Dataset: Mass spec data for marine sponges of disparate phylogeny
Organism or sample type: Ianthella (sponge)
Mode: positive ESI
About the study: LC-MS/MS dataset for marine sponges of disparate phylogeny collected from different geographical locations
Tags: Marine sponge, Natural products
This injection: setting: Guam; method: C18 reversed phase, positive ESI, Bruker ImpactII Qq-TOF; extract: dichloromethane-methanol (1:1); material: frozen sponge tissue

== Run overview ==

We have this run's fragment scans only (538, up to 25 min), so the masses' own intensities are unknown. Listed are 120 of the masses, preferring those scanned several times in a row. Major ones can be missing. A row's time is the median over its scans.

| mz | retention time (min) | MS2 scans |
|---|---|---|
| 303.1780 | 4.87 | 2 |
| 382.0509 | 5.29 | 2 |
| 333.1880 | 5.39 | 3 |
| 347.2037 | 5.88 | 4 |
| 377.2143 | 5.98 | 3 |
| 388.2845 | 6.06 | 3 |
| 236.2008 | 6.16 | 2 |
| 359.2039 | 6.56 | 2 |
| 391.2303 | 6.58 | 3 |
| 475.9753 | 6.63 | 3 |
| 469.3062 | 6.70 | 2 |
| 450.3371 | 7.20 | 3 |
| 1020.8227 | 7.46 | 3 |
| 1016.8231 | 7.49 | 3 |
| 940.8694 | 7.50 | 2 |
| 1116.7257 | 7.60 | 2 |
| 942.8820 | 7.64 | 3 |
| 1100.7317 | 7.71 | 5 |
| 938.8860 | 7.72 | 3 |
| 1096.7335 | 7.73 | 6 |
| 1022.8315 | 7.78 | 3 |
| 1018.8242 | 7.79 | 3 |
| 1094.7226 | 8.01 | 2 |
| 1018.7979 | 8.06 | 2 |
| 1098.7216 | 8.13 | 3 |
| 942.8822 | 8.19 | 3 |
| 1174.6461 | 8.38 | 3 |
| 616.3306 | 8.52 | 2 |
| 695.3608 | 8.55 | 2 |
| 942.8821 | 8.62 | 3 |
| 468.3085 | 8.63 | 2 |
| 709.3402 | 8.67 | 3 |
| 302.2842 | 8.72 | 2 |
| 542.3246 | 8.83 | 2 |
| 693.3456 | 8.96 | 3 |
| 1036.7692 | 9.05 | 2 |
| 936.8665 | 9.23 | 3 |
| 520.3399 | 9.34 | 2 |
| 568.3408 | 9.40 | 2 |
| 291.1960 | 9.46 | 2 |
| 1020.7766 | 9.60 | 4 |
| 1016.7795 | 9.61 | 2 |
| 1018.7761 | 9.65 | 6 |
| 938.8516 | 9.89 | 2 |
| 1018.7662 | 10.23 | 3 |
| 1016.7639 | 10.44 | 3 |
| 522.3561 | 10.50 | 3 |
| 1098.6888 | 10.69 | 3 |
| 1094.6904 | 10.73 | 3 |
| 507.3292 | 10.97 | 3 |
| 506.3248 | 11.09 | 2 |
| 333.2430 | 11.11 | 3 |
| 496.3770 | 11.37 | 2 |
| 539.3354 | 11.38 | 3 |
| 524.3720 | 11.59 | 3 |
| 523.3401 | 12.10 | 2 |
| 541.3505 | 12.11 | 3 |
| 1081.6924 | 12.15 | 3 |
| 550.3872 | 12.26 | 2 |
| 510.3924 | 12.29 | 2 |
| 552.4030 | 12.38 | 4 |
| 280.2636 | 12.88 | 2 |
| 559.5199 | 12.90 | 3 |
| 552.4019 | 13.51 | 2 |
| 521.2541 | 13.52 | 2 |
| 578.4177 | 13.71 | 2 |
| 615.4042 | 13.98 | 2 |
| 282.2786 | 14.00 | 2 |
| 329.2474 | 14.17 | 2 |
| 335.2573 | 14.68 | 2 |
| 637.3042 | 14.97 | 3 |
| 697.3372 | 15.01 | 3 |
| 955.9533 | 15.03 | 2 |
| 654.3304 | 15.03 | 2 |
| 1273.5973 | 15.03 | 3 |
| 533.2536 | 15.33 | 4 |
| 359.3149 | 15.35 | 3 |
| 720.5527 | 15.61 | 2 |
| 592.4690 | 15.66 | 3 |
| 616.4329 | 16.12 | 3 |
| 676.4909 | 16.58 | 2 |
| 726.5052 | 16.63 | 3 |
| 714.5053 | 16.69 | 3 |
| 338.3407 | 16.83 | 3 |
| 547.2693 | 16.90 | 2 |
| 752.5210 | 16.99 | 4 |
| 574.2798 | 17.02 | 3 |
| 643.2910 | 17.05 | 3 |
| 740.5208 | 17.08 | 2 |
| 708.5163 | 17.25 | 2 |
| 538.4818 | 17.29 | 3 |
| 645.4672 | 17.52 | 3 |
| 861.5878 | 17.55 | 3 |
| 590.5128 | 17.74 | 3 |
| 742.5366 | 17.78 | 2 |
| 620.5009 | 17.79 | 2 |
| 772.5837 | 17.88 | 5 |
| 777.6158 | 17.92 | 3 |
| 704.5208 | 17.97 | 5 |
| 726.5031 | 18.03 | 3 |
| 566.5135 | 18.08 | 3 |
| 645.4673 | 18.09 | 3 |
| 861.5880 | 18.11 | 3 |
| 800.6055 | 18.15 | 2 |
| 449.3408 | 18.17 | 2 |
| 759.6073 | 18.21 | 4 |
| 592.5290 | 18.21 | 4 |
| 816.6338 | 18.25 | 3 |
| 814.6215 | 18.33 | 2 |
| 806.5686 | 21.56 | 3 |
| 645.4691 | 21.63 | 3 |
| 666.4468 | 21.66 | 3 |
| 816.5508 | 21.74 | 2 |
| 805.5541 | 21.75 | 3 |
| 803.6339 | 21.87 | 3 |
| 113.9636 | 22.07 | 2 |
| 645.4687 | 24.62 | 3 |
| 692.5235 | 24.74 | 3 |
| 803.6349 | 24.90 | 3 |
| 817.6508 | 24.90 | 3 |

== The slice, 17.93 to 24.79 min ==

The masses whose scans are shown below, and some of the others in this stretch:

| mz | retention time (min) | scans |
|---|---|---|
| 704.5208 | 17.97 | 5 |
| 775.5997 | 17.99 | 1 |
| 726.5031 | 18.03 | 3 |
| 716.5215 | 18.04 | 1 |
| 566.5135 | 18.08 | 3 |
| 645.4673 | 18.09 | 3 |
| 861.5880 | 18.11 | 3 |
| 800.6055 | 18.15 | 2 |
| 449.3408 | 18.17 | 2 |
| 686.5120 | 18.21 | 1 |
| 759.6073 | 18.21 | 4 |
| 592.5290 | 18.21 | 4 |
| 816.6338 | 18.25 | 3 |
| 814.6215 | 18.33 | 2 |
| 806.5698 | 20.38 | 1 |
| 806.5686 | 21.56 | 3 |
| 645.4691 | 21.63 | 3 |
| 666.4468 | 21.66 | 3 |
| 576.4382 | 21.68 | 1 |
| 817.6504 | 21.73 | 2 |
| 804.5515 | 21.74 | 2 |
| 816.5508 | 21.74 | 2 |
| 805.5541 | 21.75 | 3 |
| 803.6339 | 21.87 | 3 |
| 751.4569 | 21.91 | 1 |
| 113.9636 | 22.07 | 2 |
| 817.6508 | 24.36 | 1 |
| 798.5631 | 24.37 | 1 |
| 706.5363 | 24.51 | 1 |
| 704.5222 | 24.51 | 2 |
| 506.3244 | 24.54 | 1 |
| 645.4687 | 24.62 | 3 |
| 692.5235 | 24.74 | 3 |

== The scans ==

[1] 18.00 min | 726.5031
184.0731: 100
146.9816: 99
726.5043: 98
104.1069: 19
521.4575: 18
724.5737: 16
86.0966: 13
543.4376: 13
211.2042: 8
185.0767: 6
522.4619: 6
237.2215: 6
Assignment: Tentatively the lipid PC 32:4 (C40H72NO8P, [M+H]+). This scan alone may not settle the call. Confidence 0.69.
Peaks: 86.0966 = C5H12N+; 104.1069 = C5H14NO+; 184.0731 = C5H15NO4P+; 237.2215 = C16H29O+; 521.4575 = C33H61O4+; 726.5043 = C40H73NO8P+ precursor

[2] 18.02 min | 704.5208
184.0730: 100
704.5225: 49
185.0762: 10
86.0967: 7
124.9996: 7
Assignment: [M+H]+ of PC 30:1, C38H74NO8P (rule-based lipid annotation). Sum composition; the individual chains are not resolved.
Peaks: 86.0967 = C5H12N+; 124.9996 = C2H6O4P+; 184.0730 = C5H15NO4P+; 704.5225 = C38H75NO8P+ precursor

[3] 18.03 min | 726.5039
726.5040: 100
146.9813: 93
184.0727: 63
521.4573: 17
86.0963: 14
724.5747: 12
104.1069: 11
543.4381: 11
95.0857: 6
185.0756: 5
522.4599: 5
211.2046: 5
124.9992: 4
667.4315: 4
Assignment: Elutes with scan 2, and the two masses fit one molecule, C38H74NO8P, as [M+H]+ there and [M+Na]+ here. From this scan alone: Ion formula probably C40H73NO8P+. This scan alone may not settle the call.

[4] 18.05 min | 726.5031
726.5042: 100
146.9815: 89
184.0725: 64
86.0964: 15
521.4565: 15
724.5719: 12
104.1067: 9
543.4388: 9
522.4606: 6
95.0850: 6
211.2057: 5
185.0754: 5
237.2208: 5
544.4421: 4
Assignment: Comes out with scan 2, and together they fit one molecule, C38H74NO8P, as [M+H]+ there and [M+Na]+ here. From this scan alone: Ion formula probably C40H73NO8P+. This scan alone may not settle the call. Confidence 0.65.
Peaks: 86.0964 = C5H12N+; 95.0850 = C7H11+; 104.1067 = C5H14NO+; 211.2057 = C14H27O+; 237.2208 = C16H29O+; 521.4565 = C33H61O4+; 543.4388 = C35H59O4+; 726.5042 = C40H73NO8P+ precursor

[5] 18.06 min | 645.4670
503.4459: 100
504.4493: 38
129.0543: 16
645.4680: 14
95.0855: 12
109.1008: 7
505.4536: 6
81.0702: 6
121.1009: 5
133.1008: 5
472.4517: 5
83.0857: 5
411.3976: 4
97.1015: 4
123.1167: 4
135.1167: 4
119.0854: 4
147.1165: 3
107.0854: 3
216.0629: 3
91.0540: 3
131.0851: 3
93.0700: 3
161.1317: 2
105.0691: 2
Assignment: Ion formula probably C37H66NaO7+. Confidence 0.52.
Peaks: 81.0702 = C6H9+; 83.0857 = C6H11+; 95.0855 = C7H11+; 97.1015 = C7H13+; 109.1008 = C8H13+; 121.1009 = C9H13+; 129.0543 = C6H9O3+; 133.1008 = C10H13+; 645.4680 = C37H66NaO7+ precursor

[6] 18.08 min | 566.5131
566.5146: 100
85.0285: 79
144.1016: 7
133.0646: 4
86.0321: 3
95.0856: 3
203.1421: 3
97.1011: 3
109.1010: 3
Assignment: Candidate ion formulas, none certain: C35H68NO4+ 0.89. Assuming C35H68NO4+: peaks explained: 144.1016 C7H14NO2+, 133.0646 C9H9O+, 95.0856 C7H11+, 85.0285 C4H5O2+. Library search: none.

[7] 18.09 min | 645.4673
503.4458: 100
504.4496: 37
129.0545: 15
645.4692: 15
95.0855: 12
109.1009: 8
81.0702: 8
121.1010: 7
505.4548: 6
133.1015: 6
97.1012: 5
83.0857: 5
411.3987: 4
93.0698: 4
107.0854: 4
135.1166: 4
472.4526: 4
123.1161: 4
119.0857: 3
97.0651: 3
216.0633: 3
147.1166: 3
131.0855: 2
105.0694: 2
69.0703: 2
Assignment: Ion formula probably C37H66NaO7+. Confidence 0.52.
Peaks: 81.0702 = C6H9+; 83.0857 = C6H11+; 93.0698 = C7H9+; 95.0855 = C7H11+; 97.1012 = C7H13+; 109.1009 = C8H13+; 121.1010 = C9H13+; 129.0545 = C6H9O3+; 133.1015 = C10H13+; 645.4692 = C37H66NaO7+ precursor

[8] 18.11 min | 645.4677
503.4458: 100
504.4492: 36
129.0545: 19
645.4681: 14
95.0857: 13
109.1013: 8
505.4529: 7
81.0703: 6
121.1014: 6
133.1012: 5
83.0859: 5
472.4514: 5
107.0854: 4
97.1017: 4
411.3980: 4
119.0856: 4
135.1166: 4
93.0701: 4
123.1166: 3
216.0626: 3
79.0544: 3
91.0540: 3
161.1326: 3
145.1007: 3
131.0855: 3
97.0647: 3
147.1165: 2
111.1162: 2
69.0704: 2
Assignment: Ion formula probably C37H66NaO7+. Confidence 0.52.
Peaks: 81.0703 = C6H9+; 83.0859 = C6H11+; 95.0857 = C7H11+; 97.1017 = C7H13+; 107.0854 = C8H11+; 109.1013 = C8H13+; 121.1014 = C9H13+; 129.0545 = C6H9O3+; 133.1012 = C10H13+; 645.4681 = C37H66NaO7+ precursor

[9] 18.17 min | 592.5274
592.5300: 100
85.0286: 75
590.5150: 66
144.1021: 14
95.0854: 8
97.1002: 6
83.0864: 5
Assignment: Tentatively the lipid CAR 30:2 (C37H69NO4, [M+H]+). Confidence 0.74.
Peaks: 83.0864 = C6H11+; 85.0286 = C4H5O2+; 95.0854 = C7H11+; 144.1021 = C7H14NO2+; 592.5300 = C37H70NO4+ precursor

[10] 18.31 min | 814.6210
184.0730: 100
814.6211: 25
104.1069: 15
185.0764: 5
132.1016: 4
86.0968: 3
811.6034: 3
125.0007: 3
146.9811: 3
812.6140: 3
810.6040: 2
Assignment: Tentatively the lipid PC 38:3 (C46H86NO8P, [M+H]+). The selected precursor is its M+2 isotope peak. Confidence 0.57.

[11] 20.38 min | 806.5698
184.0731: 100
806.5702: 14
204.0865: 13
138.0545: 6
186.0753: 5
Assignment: Likely formula C46H80NO8P ([M+H]+, ion C46H81NO8P+). Confidence 0.91. Class: Glycerophospholipids.
Peaks: 138.0545 = C7H8NO2+; 184.0731 = C5H15NO4P+; 204.0865 = C8H14NO5+; 806.5702 = C46H81NO8P+ precursor

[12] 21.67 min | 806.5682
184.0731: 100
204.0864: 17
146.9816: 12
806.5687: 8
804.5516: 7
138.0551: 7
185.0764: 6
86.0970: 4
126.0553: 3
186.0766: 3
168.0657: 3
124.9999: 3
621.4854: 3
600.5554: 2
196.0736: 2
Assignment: Likely formula C46H80NO8P ([M+H]+, ion C46H81NO8P+). Confidence 0.91.
Peaks: 86.0970 = C5H12N+; 138.0551 = C7H8NO2+; 184.0731 = C5H15NO4P+; 204.0864 = C8H14NO5+; 806.5687 = C46H81NO8P+ precursor

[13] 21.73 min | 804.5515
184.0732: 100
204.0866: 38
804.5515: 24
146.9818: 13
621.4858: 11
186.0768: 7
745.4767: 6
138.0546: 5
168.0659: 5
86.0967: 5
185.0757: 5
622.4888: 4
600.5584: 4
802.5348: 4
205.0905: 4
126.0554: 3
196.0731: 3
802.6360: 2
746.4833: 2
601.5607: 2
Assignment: Likely the lipid PC 38:7 (C46H78NO8P, [M+H]+). Confidence 0.90.
Peaks: 86.0967 = C5H12N+; 138.0546 = C7H8NO2+; 168.0659 = C8H10NO3+; 184.0732 = C5H15NO4P+; 204.0866 = C8H14NO5+; 804.5515 = C46H79NO8P+ precursor

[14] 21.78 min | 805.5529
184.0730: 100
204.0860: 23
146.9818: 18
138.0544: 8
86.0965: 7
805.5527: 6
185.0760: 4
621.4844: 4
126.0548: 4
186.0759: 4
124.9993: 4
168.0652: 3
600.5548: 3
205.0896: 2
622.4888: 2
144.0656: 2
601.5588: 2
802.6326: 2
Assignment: Likely the lipid PC 38:7 (C46H78NO8P, [M+H]+). The selected precursor is its M+1 isotope peak. Confidence 0.71.

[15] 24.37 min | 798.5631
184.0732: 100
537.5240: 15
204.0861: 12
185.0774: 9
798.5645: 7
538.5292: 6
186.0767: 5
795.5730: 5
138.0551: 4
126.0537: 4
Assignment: Likely formula C44H80NO9P ([M+H]+, ion C44H81NO9P+). Confidence 0.81. Class: Glycerophospholipids.
Peaks: 138.0551 = C7H8NO2+; 184.0732 = C5H15NO4P+; 204.0861 = C8H14NO5+; 537.5240 = C35H69O3+; 798.5645 = C44H81NO9P+ precursor

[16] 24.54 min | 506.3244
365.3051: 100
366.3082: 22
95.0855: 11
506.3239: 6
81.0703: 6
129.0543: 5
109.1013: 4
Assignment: LPE 20:2, C25H48NO7P, [M+H]+; lysophosphatidylethanolamine by its class-specific fragments.
Peaks: 81.0703 = C6H9+; 95.0855 = C7H11+; 109.1013 = C8H13+; 129.0543 = C6H9O3+; 365.3051 = C23H41O3+; 506.3239 = C25H49NO7P+ precursor

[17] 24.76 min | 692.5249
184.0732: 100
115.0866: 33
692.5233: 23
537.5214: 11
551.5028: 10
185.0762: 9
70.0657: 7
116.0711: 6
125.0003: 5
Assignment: Composition C37H75NO8P+; not identified further. Confidence 0.96. Class: Glycerophospholipids.
Peaks: 70.0657 = C4H8N+; 116.0711 = C5H10NO2+; 125.0003 = C2H6O4P+; 184.0732 = C5H15NO4P+; 551.5028 = C35H67O4+; 692.5233 = C37H75NO8P+ precursor

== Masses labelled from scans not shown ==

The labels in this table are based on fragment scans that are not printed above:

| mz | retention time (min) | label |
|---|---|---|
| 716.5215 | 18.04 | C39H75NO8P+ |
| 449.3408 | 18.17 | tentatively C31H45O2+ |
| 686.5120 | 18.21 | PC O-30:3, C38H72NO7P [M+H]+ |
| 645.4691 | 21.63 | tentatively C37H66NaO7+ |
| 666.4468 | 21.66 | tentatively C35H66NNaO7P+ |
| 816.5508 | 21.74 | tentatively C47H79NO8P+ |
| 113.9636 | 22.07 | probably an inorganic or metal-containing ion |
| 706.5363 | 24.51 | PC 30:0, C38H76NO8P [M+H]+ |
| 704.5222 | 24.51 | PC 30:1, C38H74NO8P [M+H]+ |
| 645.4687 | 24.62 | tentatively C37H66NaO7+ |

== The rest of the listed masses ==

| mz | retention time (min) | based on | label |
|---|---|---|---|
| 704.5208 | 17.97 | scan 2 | PC 30:1, C38H74NO8P [M+H]+ |
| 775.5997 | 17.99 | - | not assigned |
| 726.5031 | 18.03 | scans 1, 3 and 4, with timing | tentatively PC 32:4, C40H72NO8P [M+H]+, though it may just be [M+Na]+ of the molecule that gives 704.5208 (PC 30:1) |
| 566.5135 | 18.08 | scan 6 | not assigned |
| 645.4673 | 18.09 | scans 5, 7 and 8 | tentatively C37H66NaO7+ |
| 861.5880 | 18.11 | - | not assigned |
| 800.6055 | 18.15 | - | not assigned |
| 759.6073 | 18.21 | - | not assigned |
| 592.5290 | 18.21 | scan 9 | tentatively CAR 30:2, C37H69NO4 [M+H]+ |
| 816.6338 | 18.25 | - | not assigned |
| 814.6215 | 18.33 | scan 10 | perhaps an isotope peak of C46H87NO8P+ |
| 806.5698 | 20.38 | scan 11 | probably C46H80NO8P [M+H]+ |
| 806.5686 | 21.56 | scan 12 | probably C46H80NO8P [M+H]+ |
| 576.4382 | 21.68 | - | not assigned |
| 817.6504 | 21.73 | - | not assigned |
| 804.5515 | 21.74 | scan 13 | likely PC 38:7, C46H78NO8P [M+H]+ |
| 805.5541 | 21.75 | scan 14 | perhaps an isotope peak of C46H79NO8P+ |
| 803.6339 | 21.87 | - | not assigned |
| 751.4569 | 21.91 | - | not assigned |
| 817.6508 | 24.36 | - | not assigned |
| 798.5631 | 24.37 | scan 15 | probably C44H80NO9P [M+H]+ |
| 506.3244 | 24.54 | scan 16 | LPE 20:2, C25H48NO7P [M+H]+ |
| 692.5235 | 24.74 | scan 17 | C37H75NO8P+ |